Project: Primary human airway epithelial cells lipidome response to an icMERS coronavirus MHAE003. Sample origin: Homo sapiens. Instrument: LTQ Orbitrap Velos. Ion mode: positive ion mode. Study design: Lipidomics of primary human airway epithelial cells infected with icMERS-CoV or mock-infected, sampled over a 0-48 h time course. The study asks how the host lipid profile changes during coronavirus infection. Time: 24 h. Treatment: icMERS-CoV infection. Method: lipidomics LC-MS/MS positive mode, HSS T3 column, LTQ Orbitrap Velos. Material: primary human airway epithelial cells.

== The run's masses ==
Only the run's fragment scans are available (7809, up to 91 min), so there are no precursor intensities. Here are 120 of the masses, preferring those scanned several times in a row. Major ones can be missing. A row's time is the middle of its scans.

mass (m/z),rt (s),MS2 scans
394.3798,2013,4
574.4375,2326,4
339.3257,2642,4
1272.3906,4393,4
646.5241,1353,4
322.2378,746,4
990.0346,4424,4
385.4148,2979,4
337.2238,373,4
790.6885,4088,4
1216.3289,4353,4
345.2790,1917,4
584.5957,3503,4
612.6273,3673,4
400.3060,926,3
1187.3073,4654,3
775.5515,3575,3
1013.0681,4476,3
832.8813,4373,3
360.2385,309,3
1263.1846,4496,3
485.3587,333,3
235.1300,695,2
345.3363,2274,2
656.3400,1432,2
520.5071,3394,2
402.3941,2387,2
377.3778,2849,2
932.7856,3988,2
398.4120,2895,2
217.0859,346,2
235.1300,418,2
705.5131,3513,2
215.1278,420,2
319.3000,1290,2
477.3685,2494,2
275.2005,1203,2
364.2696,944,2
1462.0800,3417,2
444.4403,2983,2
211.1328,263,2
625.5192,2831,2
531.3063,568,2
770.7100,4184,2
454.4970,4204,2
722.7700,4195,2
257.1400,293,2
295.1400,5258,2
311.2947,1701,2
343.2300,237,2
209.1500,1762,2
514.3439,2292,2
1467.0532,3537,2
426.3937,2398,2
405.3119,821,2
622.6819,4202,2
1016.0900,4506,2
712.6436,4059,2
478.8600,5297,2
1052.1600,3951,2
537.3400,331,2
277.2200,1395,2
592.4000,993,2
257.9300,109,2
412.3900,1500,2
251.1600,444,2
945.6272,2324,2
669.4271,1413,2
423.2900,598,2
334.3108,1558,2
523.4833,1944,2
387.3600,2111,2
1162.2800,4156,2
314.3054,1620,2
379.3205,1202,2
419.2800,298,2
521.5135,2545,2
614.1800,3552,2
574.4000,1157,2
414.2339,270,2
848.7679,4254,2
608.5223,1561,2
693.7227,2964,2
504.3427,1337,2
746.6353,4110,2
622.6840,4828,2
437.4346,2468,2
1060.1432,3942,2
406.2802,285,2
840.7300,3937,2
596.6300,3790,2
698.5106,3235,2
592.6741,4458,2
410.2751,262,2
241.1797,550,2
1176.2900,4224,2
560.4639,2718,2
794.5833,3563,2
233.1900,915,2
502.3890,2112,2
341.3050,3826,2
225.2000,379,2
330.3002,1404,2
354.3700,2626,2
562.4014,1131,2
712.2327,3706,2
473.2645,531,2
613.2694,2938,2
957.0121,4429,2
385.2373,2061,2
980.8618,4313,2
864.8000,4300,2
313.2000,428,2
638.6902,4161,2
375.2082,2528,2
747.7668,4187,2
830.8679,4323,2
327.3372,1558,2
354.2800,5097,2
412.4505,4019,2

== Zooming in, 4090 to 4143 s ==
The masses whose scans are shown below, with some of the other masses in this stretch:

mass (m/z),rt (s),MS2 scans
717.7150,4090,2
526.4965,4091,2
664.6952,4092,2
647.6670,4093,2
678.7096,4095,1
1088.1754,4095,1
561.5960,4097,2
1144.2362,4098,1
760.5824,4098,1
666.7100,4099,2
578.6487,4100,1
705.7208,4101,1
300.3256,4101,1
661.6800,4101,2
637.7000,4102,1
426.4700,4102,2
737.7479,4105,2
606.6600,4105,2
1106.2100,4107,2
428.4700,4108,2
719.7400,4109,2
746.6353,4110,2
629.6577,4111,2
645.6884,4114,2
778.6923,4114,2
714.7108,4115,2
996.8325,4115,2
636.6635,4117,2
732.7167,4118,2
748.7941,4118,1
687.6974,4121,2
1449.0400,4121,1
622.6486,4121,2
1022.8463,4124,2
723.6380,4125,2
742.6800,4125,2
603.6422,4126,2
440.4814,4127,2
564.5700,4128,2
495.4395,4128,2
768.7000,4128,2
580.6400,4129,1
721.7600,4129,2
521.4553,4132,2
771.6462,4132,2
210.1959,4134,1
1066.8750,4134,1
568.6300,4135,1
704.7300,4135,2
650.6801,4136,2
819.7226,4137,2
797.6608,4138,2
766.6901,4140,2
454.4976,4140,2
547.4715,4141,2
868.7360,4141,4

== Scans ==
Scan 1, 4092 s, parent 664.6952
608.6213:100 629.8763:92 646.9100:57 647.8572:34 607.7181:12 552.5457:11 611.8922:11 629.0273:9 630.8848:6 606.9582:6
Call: Tentative composition C44H90NO2+. This scan alone may not settle the call. Much of the strong signal is not assigned to this ion.

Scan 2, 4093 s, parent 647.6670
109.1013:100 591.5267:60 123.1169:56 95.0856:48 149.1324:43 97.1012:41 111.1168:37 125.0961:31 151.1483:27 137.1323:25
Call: Likely formula C44H86O2 ([M+H]+, ion C44H87O2+). (p = 0.80).
Peaks: 151.1483 = C11H19+ | 149.1324 = C11H17+ | 137.1323 = C10H17+ | 125.0961 = C8H13O+ | 123.1169 = C9H15+ | 111.1168 = C8H15+ | 109.1013 = C8H13+ | 97.1012 = C7H13+ | 95.0856 = C7H11+

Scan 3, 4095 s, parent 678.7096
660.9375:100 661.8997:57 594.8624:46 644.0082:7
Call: Reads as inorganic or metal-containing ion. This scan alone may not settle the call. (p = 0.68)

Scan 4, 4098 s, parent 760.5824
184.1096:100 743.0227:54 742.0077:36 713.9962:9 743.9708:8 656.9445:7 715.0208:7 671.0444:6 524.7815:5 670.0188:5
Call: Tentatively the lipid PC 34:1 (C42H82NO8P, [M+H]+). (p = 0.58).
Peaks: 184.1096 = C6H19NO3P+

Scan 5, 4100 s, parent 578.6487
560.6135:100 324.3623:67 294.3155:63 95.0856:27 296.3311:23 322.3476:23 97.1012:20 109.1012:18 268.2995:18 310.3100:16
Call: Low-mass fragments fit 109.1012 C8H13+, 97.1012 C7H13+, 95.0856 C7H11+. No confident formula. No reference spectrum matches.

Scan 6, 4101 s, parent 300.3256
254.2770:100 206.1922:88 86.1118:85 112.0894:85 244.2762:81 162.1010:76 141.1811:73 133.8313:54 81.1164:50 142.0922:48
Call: Tentative composition C19H42NO+. This scan alone may not settle the call. Much of the strong signal is not assigned to this ion.

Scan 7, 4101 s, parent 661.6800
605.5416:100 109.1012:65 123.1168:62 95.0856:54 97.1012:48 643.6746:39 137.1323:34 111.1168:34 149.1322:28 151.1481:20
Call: Low-mass fragments fit 151.1481 C11H19+, 149.1322 C11H17+, 137.1323 C10H17+, 123.1168 C9H15+, 111.1168 C8H15+, 109.1012 C8H13+, 97.1012 C7H13+, 95.0856 C7H11+. No confident formula. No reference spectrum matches.

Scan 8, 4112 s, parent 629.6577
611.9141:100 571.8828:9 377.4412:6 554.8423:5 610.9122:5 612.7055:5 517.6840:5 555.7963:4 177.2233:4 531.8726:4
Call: Tentative composition C44H85O+. This scan alone may not settle the call.

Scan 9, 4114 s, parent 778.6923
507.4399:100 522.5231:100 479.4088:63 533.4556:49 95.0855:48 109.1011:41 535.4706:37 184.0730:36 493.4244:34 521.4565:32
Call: Level 4: C48H92NO6+.
Peaks: 535.4706 = C34H63O4+ | 533.4556 = C34H61O4+ | 522.5231 = C34H68NO2+ | 521.4565 = C33H61O4+ | 507.4399 = C32H59O4+ | 493.4244 = C31H57O4+ | 479.4088 = C30H55O4+ | 109.1011 = C8H13+ | 95.0855 = C7H11+

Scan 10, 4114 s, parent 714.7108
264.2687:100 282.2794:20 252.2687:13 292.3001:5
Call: The ion is C48H92NO2+. (p = 0.99). Class: Sphingolipids.
Peaks: 292.3001 = C20H38N+ | 282.2794 = C18H36NO+ | 264.2687 = C18H34N+ | 252.2687 = C17H34N+

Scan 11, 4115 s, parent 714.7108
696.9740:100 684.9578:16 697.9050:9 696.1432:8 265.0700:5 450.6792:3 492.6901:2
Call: The ion is C48H92NO2+. This scan alone may not settle the call. Much of the strong signal is not assigned to this ion.

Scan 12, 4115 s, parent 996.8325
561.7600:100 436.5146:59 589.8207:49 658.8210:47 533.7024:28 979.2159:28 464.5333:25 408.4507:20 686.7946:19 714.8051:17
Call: Tentative composition C59H115NO8P+. This scan alone may not settle the call.

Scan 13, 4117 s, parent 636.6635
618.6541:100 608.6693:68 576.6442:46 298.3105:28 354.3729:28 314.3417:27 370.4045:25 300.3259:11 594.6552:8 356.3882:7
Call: Likely formula C42H85NO2 ([M+H]+, ion C42H86NO2+). (p = 0.94).
Peaks: 618.6541 = C42H84NO+ loss of H2O | 608.6693 = C41H86NO+ loss of CO | 594.6552 = C40H84NO+ loss of C2H2O | 576.6442 = C40H82N+ loss of C2H4O2 | 370.4045 = C24H52NO+ | 356.3882 = C23H50NO+ | 354.3729 = C23H48NO+ | 314.3417 = C20H44NO+ | 300.3259 = C19H42NO+ | 298.3105 = C19H40NO+

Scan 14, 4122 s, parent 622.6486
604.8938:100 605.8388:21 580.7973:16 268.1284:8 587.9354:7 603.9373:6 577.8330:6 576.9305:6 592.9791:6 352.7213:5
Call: Tentative composition C41H84NO2+. This scan alone may not settle the call.

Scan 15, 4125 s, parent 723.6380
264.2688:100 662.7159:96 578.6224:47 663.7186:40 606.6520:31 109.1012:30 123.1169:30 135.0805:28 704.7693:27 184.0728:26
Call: Low-mass fragments fit 123.1169 C9H15+, 109.1012 C8H13+. No confident formula. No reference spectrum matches.

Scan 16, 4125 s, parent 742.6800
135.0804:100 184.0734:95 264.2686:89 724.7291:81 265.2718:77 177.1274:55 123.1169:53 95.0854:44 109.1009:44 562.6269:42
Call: Low-mass fragments fit 123.1169 C9H15+, 109.1009 C8H13+, 95.0854 C7H11+. No confident formula. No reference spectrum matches.

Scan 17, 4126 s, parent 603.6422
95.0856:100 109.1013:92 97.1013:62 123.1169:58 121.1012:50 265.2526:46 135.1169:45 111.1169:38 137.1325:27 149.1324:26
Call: Tentative formulas, best first: C42H83O+ 0.79. The first would be C42H82O as [M+H]+. If C42H83O+: fragments: 265.2526 C18H33O+, 149.1324 C11H17+, 137.1325 C10H17+, 135.1169 C10H15+, 123.1169 C9H15+, 121.1012 C9H13+, 111.1169 C8H15+, 109.1013 C8H13+, 97.1013 C7H13+, 95.0856 C7H11+. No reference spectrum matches.

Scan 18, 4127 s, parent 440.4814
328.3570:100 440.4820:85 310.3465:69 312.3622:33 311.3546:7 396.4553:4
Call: The ion is C29H62NO+. (p = 1.00).
Peaks: 440.4820 = precursor | 328.3570 = C21H46NO+ loss of C8H16 | 312.3622 = C21H46N+ loss of C8H16O | 310.3465 = C21H44N+ loss of C8H18O

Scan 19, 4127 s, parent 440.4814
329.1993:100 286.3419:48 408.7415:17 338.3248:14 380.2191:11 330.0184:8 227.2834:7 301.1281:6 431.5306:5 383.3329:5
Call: The ion is C29H62NO+. This scan alone may not settle the call. Much of the strong signal is not assigned to this ion.

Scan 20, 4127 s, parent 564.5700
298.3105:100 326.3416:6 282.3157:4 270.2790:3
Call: The ion is C37H74NO2+. (p = 0.98).
Peaks: 326.3416 = C21H44NO+ | 298.3105 = C19H40NO+

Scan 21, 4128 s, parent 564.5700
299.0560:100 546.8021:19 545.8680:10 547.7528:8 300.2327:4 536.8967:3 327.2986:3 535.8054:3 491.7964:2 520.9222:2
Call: The ion is C37H74NO2+. This scan alone may not settle the call.

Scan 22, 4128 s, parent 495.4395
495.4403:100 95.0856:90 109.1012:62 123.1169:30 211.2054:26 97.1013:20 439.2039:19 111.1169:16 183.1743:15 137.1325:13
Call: Tentative composition C31H59O4+.
Peaks: 495.4403 = precursor | 211.2054 = C14H27O+ | 183.1743 = C12H23O+ | 137.1325 = C10H17+ | 123.1169 = C9H15+ | 111.1169 = C8H15+ | 109.1012 = C8H13+ | 97.1013 = C7H13+ | 95.0856 = C7H11+

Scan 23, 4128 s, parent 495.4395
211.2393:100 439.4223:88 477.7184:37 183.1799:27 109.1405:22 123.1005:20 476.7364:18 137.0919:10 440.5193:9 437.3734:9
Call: The ion is C31H59O4+. This scan alone may not settle the call.

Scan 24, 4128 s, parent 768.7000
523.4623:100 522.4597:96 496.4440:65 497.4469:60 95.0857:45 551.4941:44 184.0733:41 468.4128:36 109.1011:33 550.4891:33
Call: Low-mass fragments fit 109.1011 C8H13+, 95.0857 C7H11+. No confident formula. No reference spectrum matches.

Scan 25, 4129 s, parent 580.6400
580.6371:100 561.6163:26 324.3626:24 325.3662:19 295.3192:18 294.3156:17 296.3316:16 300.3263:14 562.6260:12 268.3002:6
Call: Tentative composition C39H82NO+. (p = 0.57).
Chance of each structure for C39H82NO [M]+: 2-hydroxyethyl-methyl-dioctadecylazanium, CCCCCCCCCCCCCCCCCC[N+](C)(CCO)CCCCCCCCCCCCCCCCCC (0.14) | hydroxy-icosan-2-yl-methyl-octadecylazanium, CCCCCCCCCCCCCCCCCCC(C)[N+](C)(O)CCCCCCCCCCCCCCCCCC (0.05) | none of these (0.81)
Peaks: 580.6371 = precursor | 562.6260 = C39H80N+ loss of H2O | 324.3626 = C22H46N+ | 300.3263 = C19H42NO+ | 296.3316 = C20H42N+ | 294.3156 = C20H40N+ | 268.3002 = C18H38N+

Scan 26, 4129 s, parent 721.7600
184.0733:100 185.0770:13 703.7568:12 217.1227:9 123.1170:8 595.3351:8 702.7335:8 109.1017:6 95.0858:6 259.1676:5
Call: Low-mass fragments fit 123.1170 C9H15+, 109.1017 C8H13+, 95.0858 C7H11+. No confident formula. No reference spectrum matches.

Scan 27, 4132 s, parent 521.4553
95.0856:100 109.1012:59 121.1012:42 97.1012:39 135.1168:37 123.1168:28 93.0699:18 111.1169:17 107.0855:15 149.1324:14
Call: Likely formula C33H62O5 ([M+H-H2O]+, ion C33H61O4+). (p = 0.95). Class: Glycerolipids.
Peaks: 149.1324 = C11H17+ | 135.1168 = C10H15+ | 123.1168 = C9H15+ | 121.1012 = C9H13+ | 111.1169 = C8H15+ | 109.1012 = C8H13+ | 107.0855 = C8H11+ | 97.1012 = C7H13+ | 95.0856 = C7H11+ | 93.0699 = C7H9+

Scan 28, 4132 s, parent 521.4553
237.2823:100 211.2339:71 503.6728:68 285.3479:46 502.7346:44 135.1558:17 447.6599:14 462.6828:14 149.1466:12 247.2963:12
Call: The ion is C33H61O4+. This scan alone may not settle the call.

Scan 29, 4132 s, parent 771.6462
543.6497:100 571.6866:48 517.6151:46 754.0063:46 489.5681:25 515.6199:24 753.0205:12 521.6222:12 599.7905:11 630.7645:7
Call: The ion is C47H88NaO6+. This scan alone may not settle the call.

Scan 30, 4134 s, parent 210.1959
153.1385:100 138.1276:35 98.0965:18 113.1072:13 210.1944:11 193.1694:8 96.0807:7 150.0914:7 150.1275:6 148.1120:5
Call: Likely formula C12H23N3 ([M+H]+, ion C12H24N3+). (p = 0.85).
Peaks: 210.1944 = precursor | 193.1694 = C12H21N2+ loss of NH3 | 153.1385 = C9H17N2+ loss of C3H7N | 150.1275 = C10H16N+ loss of C2H8N2 | 138.1276 = C9H16N+ loss of C3H8N2 | 113.1072 = C6H13N2+ loss of C6H11N | 98.0965 = C6H12N+ loss of C6H12N2 | 96.0807 = C6H10N+ loss of C6H14N2

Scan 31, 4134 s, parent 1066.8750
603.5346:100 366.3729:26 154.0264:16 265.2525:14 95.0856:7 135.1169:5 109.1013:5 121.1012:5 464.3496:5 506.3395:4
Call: Low-mass fragments fit 135.1169 C10H15+, 109.1013 C8H13+, 95.0856 C7H11+. No confident formula. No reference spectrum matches.

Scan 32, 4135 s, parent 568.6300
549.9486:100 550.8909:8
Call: Reads as inorganic or metal-containing ion. This scan alone may not settle the call. (p = 0.78)

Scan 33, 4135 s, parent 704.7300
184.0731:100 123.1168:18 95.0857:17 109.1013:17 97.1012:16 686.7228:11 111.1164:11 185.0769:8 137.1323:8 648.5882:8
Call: Precursor loses H2O to 686.7228. Low-mass fragments fit 137.1323 C10H17+, 123.1168 C9H15+, 111.1164 C8H15+, 109.1013 C8H13+, 97.1012 C7H13+, 95.0857 C7H11+. No confident formula. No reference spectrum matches.

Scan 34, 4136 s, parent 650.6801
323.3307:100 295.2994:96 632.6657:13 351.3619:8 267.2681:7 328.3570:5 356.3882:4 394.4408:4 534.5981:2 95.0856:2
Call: Tentative composition C43H88NO2+. (p = 0.68).
Peaks: 356.3882 = C23H50NO+ | 351.3619 = C24H47O+ | 328.3570 = C21H46NO+ | 323.3307 = C22H43O+ | 295.2994 = C20H39O+ | 267.2681 = C18H35O+

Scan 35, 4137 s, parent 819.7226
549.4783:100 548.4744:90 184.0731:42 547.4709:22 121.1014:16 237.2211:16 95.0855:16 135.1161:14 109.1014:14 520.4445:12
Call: Low-mass fragments fit 135.1161 C10H15+, 121.1014 C9H13+, 109.1014 C8H13+, 95.0855 C7H11+. No confident formula. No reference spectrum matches.

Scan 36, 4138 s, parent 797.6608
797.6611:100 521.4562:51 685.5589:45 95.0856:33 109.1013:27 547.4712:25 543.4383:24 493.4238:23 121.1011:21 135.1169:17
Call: Likely formula C49H90O6 ([M+Na]+, ion C49H90NaO6+). (p = 0.88). Class: Glycerolipids.
Peaks: 797.6611 = precursor | 135.1169 = C10H15+ | 121.1011 = C9H13+ | 109.1013 = C8H13+ | 95.0856 = C7H11+

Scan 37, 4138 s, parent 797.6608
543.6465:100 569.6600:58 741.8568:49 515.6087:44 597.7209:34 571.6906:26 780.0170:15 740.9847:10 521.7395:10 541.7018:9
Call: Tentative composition C49H90NaO6+. This scan alone may not settle the call.

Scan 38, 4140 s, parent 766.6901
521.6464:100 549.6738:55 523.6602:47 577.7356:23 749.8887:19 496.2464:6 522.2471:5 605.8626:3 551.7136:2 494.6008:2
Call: Tentative composition C47H92NO6+.

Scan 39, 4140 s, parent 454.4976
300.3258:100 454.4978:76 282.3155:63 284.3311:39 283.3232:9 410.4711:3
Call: Likely formula C30H64NO ([M]+, ion C30H64NO+). (p = 0.78).
Peaks: 454.4978 = precursor | 300.3258 = C19H42NO+ loss of C11H22 | 284.3311 = C19H42N+ loss of C11H22O | 282.3155 = C19H40N+ loss of C11H24O

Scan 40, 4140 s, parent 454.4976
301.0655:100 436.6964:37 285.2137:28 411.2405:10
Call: Tentative composition C30H64NO+.

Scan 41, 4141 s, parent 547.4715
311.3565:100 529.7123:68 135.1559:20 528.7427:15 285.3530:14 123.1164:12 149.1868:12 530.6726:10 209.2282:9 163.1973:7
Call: The ion is C35H63O4+. This scan alone may not settle the call.

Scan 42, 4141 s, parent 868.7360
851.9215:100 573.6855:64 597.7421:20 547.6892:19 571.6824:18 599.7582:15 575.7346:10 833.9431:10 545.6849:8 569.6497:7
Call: Tentative composition C55H98NO6+. Much of the strong signal is not assigned to this ion.

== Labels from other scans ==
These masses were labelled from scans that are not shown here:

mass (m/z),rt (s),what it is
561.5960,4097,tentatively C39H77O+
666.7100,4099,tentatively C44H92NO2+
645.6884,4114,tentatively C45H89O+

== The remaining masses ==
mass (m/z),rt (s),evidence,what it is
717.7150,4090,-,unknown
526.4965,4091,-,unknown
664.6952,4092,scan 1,tentatively C44H90NO2+ (the spectrum may be mixed)
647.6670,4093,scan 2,probably C44H86O2 [M+H]+
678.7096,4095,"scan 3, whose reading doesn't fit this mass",unknown
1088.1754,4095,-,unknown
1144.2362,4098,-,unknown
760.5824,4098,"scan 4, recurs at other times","tentatively PC 34:1, C42H82NO8P [M+H]+ (perhaps background, or a peak's tail)"
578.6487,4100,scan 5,unknown
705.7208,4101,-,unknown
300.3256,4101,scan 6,tentatively C19H42NO+ (the spectrum may be mixed)
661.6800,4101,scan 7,unknown
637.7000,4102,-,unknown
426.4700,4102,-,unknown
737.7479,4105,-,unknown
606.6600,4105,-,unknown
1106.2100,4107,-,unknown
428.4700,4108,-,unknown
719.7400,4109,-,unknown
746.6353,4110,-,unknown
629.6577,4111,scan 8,tentatively C44H85O+
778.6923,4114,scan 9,C48H92NO6+
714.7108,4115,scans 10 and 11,C48H92NO2+
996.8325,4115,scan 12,tentatively C59H115NO8P+
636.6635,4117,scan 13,probably C42H85NO2 [M+H]+
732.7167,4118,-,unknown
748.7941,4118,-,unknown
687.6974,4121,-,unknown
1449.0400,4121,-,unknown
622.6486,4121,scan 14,tentatively C41H84NO2+
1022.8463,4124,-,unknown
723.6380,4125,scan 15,unknown
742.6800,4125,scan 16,unknown
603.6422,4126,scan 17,unknown
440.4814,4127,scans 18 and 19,C29H62NO+
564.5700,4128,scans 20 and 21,C37H74NO2+
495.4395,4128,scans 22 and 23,tentatively C31H59O4+
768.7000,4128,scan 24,unknown
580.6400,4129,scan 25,tentatively C39H82NO+
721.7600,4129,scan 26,unknown
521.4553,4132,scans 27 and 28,probably C33H62O5 [M+H-H2O]+
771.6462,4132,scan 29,probably C47H88NaO6+
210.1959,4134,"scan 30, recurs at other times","probably C12H23N3 [M+H]+ (perhaps background, or a peak's tail)"
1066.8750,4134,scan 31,unknown
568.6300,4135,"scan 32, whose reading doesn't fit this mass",unknown
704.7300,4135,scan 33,unknown
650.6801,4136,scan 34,tentatively C43H88NO2+
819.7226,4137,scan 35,unknown
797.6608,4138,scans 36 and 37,probably C49H90O6 [M+Na]+
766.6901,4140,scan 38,tentatively C47H92NO6+
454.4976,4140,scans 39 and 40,probably C30H64NO [M]+
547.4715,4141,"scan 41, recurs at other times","probably C35H63O4+ (perhaps background, or a peak's tail)"
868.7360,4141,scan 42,tentatively C55H98NO6+ (the spectrum may be mixed)